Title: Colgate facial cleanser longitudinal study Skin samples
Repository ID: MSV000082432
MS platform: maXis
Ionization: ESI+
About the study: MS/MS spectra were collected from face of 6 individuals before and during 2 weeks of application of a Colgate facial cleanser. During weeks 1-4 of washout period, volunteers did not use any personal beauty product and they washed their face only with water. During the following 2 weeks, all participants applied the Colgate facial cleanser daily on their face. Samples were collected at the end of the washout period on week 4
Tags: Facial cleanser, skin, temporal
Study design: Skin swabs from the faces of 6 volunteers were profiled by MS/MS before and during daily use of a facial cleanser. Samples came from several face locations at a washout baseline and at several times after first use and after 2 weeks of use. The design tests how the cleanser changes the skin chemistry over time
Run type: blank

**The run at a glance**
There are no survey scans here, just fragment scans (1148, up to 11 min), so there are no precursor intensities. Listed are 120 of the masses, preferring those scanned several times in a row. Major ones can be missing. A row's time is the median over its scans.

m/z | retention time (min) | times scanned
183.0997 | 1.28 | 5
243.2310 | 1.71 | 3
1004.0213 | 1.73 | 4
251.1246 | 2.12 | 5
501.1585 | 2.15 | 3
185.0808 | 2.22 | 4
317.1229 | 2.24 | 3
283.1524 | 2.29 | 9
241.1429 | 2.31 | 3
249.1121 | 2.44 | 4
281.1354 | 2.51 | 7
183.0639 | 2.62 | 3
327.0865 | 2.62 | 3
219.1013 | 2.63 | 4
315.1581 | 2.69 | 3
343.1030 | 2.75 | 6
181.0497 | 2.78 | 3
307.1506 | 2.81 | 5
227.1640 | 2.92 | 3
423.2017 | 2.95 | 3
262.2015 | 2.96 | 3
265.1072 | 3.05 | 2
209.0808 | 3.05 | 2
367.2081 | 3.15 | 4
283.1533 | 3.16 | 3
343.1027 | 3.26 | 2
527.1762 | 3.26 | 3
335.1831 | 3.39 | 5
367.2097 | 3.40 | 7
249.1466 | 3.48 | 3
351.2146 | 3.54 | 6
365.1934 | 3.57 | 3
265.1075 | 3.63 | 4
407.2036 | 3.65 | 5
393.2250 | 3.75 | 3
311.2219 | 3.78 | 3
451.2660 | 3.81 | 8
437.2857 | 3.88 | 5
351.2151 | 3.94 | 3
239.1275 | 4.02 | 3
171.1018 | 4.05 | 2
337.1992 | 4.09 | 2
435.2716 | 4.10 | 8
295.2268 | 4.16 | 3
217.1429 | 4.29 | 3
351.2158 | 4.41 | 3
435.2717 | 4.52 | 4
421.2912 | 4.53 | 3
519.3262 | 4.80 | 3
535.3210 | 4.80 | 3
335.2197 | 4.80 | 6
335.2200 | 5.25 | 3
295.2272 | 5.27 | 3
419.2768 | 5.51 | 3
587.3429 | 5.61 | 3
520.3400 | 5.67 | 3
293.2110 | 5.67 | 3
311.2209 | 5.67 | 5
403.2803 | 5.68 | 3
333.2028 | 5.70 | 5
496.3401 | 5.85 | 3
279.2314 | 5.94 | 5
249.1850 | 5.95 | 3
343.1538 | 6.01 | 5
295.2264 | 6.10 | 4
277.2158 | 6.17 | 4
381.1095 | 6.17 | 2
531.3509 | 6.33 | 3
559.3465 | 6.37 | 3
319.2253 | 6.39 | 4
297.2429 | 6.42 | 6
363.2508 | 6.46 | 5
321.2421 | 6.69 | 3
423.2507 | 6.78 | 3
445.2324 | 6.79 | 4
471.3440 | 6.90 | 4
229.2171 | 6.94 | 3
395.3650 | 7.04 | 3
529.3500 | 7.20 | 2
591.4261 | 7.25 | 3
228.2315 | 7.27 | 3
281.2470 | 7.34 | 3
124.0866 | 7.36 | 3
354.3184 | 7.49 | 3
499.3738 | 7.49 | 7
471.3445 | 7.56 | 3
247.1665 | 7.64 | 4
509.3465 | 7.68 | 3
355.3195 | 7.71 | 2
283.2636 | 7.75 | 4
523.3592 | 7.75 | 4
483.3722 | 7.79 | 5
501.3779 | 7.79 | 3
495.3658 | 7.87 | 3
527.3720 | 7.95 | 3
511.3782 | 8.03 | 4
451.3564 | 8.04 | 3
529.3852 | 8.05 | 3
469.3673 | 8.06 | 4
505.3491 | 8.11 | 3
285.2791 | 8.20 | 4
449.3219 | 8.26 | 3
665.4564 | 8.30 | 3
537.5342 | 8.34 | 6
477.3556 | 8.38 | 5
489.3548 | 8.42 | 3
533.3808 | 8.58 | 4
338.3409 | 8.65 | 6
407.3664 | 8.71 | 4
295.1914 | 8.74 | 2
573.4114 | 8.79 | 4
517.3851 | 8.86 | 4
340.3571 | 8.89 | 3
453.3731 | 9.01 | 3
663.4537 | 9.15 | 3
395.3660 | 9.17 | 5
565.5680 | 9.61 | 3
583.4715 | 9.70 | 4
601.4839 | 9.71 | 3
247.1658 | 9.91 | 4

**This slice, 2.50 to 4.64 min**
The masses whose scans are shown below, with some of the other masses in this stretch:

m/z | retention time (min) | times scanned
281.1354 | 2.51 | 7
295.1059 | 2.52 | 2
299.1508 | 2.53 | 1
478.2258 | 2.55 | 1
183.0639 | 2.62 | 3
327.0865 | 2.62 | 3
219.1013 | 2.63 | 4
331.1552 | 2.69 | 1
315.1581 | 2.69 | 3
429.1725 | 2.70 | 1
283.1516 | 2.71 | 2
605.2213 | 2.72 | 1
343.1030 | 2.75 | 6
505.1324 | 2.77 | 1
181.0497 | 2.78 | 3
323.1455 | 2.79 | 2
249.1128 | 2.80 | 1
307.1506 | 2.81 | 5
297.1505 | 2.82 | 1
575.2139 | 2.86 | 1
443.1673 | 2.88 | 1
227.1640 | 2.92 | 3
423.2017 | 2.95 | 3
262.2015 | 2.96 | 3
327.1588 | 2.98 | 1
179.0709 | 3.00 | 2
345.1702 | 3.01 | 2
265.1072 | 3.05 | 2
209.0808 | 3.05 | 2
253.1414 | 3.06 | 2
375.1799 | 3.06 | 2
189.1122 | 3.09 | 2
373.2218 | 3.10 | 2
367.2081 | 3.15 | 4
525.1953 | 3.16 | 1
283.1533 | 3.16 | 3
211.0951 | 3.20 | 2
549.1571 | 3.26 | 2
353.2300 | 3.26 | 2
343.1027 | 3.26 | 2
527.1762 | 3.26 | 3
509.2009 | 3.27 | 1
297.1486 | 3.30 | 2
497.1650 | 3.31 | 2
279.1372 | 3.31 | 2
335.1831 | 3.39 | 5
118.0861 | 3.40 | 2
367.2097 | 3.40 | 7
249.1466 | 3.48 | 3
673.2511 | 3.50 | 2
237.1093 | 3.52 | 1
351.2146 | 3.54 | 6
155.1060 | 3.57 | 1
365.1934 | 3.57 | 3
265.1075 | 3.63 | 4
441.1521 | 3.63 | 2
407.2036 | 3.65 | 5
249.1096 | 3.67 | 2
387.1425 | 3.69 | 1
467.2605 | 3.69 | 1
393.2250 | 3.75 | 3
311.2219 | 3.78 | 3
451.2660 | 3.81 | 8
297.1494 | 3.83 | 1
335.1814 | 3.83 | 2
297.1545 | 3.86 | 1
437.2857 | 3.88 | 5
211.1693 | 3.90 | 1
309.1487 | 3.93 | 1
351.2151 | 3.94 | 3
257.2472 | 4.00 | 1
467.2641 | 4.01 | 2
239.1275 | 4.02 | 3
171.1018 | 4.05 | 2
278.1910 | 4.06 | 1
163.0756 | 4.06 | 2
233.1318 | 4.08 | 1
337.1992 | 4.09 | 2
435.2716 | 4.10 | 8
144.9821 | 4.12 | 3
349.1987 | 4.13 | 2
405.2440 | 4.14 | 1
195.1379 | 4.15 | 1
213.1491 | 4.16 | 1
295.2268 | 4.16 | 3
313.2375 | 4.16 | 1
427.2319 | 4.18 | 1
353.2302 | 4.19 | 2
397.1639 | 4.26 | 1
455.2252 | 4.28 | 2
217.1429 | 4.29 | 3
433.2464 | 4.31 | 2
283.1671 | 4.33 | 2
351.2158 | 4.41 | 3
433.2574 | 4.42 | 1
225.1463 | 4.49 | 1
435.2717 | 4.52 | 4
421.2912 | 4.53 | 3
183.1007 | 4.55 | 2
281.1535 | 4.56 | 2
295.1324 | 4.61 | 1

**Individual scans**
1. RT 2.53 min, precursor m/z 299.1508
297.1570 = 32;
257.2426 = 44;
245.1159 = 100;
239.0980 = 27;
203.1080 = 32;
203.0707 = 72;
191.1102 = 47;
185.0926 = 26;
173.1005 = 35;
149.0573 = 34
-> Tentative composition C15H23O6+. This scan alone may not settle the call. Some main peaks are unassigned, so the spectrum may be mixed.

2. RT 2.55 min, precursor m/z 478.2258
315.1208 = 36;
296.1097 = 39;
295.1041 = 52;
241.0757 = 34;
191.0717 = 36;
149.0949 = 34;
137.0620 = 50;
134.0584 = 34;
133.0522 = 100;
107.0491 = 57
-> Tentative composition C21H36NO11+.
Peaks:
- 107.0491 = C7H7O+
- 149.0949 = C10H13O+
- 295.1041 = C11H19O9+
- 315.1208 = C18H19O5+

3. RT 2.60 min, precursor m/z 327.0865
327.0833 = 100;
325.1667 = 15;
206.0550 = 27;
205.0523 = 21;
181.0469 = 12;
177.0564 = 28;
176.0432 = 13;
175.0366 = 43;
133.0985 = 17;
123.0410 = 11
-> Tentative composition C18H15O6+. This scan alone may not settle the call. Some main peaks are unassigned, so the spectrum may be mixed.

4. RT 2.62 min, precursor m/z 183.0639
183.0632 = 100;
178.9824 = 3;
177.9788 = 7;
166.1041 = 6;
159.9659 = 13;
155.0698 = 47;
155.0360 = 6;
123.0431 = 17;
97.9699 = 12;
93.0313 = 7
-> [M+H]+ of C9H10O4; a weak lead is Syringaldehyde, COc1cc(C=O)cc(OC)c1O or something close to it.
Possible structures for C9H10O4 [M+H]+ (probability):
- Syringaldehyde, COc1cc(C=O)cc(OC)c1O: 0.10
- COC1=C(OC)C2OC2(C=O)C=C1: 0.07
- 3,4-Dimethoxy-5-hydroxybenzaldehyde, COc1cc(C=O)cc(O)c1OC: 0.03
- not listed: 0.80
Peaks:
- 123.0431 = C7H7O2+
- 155.0698 = C8H11O3+
- 183.0632 = precursor

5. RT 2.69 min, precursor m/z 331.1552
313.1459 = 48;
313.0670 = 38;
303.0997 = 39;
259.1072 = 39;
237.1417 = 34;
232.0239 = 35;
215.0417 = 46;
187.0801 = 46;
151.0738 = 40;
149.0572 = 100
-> Ion formula C19H23O5+; adduct and structure open. This scan alone may not settle the call. Some main peaks are unassigned, so the spectrum may be mixed.

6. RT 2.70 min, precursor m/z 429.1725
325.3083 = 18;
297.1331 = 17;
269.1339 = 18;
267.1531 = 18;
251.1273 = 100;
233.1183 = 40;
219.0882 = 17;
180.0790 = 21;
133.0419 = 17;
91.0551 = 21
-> Neutral losses: C5H8O4 to 297.1331. By mass alone: 91.0551 C7H7+.

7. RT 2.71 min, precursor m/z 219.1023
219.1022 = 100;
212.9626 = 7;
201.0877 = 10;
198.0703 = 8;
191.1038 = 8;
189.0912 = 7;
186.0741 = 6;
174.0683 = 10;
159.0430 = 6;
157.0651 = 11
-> Ion formula C13H15O3+; adduct and structure open. This scan alone may not settle the call.

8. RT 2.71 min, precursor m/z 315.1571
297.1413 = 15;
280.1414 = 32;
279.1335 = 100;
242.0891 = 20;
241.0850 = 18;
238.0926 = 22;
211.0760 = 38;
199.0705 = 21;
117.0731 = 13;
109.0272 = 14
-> Ion formula C19H23O4+; adduct and structure open. This scan alone may not settle the call.

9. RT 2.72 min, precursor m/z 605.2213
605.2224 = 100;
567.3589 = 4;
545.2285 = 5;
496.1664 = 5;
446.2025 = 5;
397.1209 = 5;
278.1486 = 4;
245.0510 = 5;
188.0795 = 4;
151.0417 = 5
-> Tentative composition C28H38NaO13+. This scan alone may not settle the call.

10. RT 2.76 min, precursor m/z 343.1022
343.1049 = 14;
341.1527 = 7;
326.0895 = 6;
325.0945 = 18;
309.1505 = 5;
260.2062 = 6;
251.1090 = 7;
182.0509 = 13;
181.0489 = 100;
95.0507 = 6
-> Ion C15H19O9+, likely [M+H]+ of C15H18O9; structure open.
Peaks:
- 181.0489 = C9H9O4+
- 343.1049 = precursor

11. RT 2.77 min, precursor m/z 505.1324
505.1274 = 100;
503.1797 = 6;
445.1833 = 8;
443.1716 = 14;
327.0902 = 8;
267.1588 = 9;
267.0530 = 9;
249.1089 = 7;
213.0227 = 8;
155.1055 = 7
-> Tentative composition C22H26NaO12+. This scan alone may not settle the call.

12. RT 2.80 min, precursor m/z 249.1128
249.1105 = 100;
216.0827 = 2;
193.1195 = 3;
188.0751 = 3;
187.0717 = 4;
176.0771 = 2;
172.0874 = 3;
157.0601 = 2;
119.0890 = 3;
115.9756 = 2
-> Ion formula C14H17O4+; adduct and structure open. This scan alone may not settle the call.

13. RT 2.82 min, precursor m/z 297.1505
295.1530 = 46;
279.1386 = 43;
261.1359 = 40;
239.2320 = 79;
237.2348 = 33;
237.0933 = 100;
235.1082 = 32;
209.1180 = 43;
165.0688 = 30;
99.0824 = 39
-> Ion formula C19H21O3+; adduct and structure open. This scan alone may not settle the call. Some main peaks are unassigned, so the spectrum may be mixed.

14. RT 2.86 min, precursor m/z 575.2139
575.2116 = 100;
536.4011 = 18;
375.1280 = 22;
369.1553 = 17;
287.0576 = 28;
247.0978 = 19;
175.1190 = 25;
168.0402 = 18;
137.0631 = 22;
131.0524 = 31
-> Tentative composition C27H36NaO12+. This scan alone may not settle the call.

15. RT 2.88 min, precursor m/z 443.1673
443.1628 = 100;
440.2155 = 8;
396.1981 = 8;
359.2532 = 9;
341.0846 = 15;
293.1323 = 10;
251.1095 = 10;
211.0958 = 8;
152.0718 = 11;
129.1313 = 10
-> Tentative composition C22H28NaO8+. This scan alone may not settle the call.

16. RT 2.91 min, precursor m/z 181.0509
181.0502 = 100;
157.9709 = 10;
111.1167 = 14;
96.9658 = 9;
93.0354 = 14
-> Tentative composition C9H9O4+. This scan alone may not settle the call.

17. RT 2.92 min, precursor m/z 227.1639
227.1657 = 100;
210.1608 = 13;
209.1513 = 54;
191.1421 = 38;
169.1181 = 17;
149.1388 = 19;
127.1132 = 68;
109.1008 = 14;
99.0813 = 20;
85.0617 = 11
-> Ion formula C13H23O3+; adduct and structure open. This scan alone may not settle the call.

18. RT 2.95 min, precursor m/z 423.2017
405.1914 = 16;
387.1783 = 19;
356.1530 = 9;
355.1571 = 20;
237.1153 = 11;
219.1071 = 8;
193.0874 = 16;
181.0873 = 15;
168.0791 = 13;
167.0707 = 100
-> Tentative composition C22H31O8+. This scan alone may not settle the call.
Possible structures for C22H30O8 [M+H]+ (probability):
- 5,5'-Dimethoxysecoisolariciresinol, COc1cc(CC(CO)C(CO)Cc2cc(OC)c(O)c(OC)c2)cc(OC)c1O: 0.21
- not listed: 0.79
Peaks:
- 167.0707 = C9H11O3+
- 387.1783 = C22H27O6+
- 405.1914 = C22H29O7+

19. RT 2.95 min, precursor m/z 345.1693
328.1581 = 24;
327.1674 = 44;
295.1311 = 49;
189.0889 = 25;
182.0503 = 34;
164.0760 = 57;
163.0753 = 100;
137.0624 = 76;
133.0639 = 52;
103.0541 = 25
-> Ion formula C20H25O5+; adduct and structure open. Some main peaks are unassigned, so the spectrum may be mixed.

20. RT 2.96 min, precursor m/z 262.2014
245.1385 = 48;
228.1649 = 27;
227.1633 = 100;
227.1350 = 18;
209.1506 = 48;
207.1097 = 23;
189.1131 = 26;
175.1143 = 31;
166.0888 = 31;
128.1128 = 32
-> Tentative composition C13H28NO4+. Some main peaks are unassigned, so the spectrum may be mixed.

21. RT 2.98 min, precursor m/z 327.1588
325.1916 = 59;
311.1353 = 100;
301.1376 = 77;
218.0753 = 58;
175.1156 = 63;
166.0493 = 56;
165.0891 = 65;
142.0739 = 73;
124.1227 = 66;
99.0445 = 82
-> Tentative composition C20H23O4+. Some main peaks are unassigned, so the spectrum may be mixed.

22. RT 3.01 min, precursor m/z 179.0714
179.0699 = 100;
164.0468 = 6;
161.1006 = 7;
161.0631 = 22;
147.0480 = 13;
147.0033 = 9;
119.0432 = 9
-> Tentative composition C10H11O3+. This scan alone may not settle the call.

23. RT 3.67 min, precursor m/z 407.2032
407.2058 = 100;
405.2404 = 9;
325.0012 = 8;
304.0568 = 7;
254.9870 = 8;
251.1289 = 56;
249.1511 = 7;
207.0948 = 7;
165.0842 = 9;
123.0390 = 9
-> Tentative composition C22H31O7+. This scan alone may not settle the call.

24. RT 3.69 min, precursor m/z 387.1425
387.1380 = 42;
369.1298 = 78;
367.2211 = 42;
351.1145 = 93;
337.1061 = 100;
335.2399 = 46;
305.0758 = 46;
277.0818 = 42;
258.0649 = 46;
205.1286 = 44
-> Tentative composition C21H23O7+. This scan alone may not settle the call. Some main peaks are unassigned, so the spectrum may be mixed.

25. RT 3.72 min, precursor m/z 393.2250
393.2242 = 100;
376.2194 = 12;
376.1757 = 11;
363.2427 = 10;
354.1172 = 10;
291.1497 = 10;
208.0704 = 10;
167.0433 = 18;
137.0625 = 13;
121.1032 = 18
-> Tentative composition C20H34NaO6+. This scan alone may not settle the call.

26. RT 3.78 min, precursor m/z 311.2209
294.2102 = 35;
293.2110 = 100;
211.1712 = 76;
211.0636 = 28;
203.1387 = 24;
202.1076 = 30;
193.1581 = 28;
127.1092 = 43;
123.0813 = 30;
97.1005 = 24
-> Neutral losses: H2O to 293.2110. By mass alone: 123.0813 C8H11O+, 97.1005 C7H13+.

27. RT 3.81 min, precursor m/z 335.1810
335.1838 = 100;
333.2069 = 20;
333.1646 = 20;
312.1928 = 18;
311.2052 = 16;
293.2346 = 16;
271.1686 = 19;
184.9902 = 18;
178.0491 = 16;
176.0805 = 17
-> Tentative composition C17H28NaO5+. This scan alone may not settle the call.

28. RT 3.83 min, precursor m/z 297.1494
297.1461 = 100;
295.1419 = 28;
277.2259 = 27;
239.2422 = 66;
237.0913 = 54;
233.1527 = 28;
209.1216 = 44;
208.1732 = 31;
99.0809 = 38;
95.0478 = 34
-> Tentative composition C19H21O3+. This scan alone may not settle the call. Some main peaks are unassigned, so the spectrum may be mixed.

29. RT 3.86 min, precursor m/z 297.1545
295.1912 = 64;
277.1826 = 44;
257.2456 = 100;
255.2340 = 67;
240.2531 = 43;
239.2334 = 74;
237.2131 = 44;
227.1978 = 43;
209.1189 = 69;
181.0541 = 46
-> No annotation.

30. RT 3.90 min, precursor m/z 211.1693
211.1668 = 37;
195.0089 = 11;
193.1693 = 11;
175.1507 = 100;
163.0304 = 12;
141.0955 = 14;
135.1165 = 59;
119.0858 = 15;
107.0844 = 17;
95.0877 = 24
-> Tentative composition C13H23O2+.

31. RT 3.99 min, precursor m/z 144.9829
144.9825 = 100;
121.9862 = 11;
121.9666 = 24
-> Tentative composition C5H2N2NaS+. This scan alone may not settle the call.

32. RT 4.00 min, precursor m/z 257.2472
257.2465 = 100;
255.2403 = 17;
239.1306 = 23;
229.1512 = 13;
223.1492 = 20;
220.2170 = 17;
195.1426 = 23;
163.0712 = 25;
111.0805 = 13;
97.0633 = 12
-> Tentative composition C16H33O2+. This scan alone may not settle the call. Some main peaks are unassigned, so the spectrum may be mixed.

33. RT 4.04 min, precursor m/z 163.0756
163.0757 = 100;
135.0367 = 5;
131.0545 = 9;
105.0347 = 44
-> Ion formula C10H11O2+; adduct and structure open. This scan alone may not settle the call.
Possible structures for C10H10O2 [M+H]+ (probability):
- 3-methoxy-1-phenylprop-2-en-1-one, COC=CC(=O)c1ccccc1: 0.23
- not listed: 0.77
Peaks:
- 105.0347 = C7H5O+
- 163.0757 = precursor

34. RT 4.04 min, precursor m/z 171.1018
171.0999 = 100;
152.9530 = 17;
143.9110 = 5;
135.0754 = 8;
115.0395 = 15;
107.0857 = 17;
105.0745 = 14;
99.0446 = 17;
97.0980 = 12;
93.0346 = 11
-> Tentative composition C9H15O3+.
Peaks:
- 93.0346 = C6H5O+
- 99.0446 = C5H7O2+
- 107.0857 = C8H11+
- 115.0395 = C5H7O3+
- 171.0999 = precursor

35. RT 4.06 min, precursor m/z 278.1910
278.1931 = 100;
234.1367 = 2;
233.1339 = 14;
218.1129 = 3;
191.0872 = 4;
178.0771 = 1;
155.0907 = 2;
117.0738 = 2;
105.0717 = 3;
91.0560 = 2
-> Formula candidates: C20H24N+, score 0.63. The first would be C20H23N as [M+H]+. Neutral losses: C2H7N to 233.1339.

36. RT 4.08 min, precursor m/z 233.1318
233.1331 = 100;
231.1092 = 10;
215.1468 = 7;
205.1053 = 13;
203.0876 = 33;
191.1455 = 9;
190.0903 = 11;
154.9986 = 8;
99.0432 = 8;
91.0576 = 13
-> Ion formula C18H17+; adduct and structure open. This scan alone may not settle the call.

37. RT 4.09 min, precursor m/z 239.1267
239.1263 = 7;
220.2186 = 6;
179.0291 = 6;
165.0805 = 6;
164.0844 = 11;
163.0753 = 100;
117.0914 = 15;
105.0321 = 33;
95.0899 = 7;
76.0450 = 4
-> Ion C13H19O4+, likely [M+H]+ of C13H18O4; structure open.
Possible structures for C13H18O4 [M+H]+ (probability):
- 1-(2-hydroxypropoxy)propan-2-yl benzoate, CC(O)COCC(C)OC(=O)c1ccccc1: 0.36
- 1-(1-hydroxypropan-2-yloxy)propan-2-yl benzoate, CC(CO)OCC(C)OC(=O)c1ccccc1: 0.07
- not listed: 0.57
Peaks:
- 105.0321 = C7H5O+
- 117.0914 = C6H13O2+
- 163.0753 = C10H11O2+
- 239.1263 = precursor

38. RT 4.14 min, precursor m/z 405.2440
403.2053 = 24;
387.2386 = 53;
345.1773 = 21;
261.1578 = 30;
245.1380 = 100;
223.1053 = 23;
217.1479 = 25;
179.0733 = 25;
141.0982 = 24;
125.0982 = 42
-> Tentative composition C20H37O8+. This scan alone may not settle the call. Some main peaks are unassigned, so the spectrum may be mixed.

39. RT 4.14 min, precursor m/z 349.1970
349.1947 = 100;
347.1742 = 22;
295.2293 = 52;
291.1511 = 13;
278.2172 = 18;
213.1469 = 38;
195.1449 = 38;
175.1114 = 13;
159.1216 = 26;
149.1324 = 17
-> By mass alone: 149.1324 C11H17+.

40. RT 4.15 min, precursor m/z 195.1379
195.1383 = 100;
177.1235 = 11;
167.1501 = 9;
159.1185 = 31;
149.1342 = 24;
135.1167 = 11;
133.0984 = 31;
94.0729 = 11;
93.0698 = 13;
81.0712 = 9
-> Ion C12H19O2+, likely [M+H]+ of C12H18O2; structure open.

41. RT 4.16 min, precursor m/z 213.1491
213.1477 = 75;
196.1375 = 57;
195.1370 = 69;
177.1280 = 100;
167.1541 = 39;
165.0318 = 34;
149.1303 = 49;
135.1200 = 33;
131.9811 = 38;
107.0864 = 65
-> Tentative composition C12H21O3+. Some main peaks are unassigned, so the spectrum may be mixed.

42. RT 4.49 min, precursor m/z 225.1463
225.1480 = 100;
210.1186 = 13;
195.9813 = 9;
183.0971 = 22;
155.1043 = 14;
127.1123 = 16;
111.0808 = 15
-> Tentative composition C13H21O3+. This scan alone may not settle the call.

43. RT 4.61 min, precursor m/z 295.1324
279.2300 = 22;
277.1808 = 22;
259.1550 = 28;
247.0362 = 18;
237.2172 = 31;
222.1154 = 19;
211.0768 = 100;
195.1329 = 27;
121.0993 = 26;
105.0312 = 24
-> Tentative composition C19H19O3+. This scan alone may not settle the call. Some main peaks are unassigned, so the spectrum may be mixed.

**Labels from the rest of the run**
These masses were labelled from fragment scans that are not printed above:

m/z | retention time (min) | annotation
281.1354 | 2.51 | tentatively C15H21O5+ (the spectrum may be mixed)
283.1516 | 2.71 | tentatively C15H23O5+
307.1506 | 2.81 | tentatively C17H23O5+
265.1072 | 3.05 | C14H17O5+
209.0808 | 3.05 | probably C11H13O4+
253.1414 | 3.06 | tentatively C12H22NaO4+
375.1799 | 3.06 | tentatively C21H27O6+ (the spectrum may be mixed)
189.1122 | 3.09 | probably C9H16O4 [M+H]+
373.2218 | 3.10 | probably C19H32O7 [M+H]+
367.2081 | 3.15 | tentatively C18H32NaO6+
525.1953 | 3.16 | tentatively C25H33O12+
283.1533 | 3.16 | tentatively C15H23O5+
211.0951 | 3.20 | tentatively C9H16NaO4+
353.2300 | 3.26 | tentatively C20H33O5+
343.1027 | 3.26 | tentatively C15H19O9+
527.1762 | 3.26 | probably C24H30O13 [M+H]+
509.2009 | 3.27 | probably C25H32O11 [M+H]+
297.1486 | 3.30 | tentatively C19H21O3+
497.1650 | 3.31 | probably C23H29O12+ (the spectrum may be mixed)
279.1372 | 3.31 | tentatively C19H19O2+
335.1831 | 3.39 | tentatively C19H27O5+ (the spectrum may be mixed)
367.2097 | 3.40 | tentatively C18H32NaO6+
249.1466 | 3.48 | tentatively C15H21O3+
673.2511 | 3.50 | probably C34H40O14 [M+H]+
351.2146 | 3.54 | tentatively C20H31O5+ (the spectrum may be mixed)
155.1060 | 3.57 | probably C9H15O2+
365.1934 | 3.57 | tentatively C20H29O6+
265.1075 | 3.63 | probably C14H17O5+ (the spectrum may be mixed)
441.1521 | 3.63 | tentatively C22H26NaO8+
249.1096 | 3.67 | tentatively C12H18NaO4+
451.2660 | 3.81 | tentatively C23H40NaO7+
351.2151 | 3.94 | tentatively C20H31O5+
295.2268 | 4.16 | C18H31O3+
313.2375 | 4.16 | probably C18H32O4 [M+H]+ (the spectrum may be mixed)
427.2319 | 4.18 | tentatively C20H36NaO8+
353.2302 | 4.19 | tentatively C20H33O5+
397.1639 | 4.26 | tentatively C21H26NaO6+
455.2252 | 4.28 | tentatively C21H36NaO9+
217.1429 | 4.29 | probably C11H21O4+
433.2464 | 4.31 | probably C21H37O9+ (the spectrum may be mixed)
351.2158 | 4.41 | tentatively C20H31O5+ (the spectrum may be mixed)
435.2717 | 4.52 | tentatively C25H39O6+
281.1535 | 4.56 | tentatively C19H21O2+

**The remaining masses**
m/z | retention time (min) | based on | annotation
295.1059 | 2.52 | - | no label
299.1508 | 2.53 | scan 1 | tentatively C15H23O6+ (the spectrum may be mixed)
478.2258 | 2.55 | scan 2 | tentatively C21H36NO11+
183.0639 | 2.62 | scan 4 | tentatively Syringaldehyde or an isomer, C9H10O4 [M+H]+
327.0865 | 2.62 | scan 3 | tentatively C18H15O6+ (the spectrum may be mixed)
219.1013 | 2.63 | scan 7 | probably C13H15O3+
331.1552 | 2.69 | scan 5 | probably C19H23O5+ (the spectrum may be mixed)
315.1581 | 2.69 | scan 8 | probably C19H23O4+
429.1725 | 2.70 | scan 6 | no label
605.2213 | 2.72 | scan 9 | tentatively C28H38NaO13+
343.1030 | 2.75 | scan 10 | probably C15H18O9 [M+H]+
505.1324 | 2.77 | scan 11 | tentatively C22H26NaO12+
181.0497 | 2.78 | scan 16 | tentatively C9H9O4+
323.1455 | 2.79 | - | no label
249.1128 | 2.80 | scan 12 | probably C14H17O4+
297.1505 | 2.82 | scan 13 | probably C19H21O3+ (the spectrum may be mixed)
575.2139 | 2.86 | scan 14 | tentatively C27H36NaO12+
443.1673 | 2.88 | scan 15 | tentatively C22H28NaO8+
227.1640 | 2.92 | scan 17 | probably C13H23O3+
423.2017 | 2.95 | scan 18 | tentatively C22H31O8+
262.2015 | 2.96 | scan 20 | tentatively C13H28NO4+ (the spectrum may be mixed)
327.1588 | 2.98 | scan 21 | tentatively C20H23O4+ (the spectrum may be mixed)
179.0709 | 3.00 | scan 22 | tentatively C10H11O3+
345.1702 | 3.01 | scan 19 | probably C20H25O5+ (the spectrum may be mixed)
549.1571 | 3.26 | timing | probably [M+Na]+ of the molecule that gives 527.1762 (C24H30O13)
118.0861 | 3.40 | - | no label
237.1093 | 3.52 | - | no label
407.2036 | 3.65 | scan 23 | tentatively C22H31O7+
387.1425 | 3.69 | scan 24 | tentatively C21H23O7+ (the spectrum may be mixed)
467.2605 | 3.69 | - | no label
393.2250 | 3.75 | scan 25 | tentatively C20H34NaO6+
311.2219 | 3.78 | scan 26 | no label
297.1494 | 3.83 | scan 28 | tentatively C19H21O3+ (the spectrum may be mixed)
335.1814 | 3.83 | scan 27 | tentatively C17H28NaO5+
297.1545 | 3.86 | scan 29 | no label
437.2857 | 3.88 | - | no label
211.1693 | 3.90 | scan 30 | tentatively C13H23O2+
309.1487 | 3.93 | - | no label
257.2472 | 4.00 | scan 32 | tentatively C16H33O2+ (the spectrum may be mixed)
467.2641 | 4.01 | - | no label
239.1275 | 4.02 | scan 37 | probably C13H18O4 [M+H]+
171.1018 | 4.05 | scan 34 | tentatively C9H15O3+
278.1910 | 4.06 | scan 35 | no label
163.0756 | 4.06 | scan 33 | probably C10H11O2+
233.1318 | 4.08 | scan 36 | probably C18H17+
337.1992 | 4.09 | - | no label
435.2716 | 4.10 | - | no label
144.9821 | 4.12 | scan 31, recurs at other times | tentatively C5H2N2NaS+ (perhaps background, or a peak's tail)
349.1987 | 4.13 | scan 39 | no label
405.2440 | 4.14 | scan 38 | tentatively C20H37O8+ (the spectrum may be mixed)
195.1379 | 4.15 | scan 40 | probably C12H18O2 [M+H]+
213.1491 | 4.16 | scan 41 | tentatively C12H21O3+ (the spectrum may be mixed)
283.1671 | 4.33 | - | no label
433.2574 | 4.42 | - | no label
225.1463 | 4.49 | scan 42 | tentatively C13H21O3+
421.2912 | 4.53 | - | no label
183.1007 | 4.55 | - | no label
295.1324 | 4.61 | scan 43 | tentatively C19H19O3+ (the spectrum may be mixed)

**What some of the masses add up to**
- At 3.26 min, 2 masses probably come from one molecule, C24H30O13: 527.1762 [M+H]+ and 549.1571 [M+Na]+.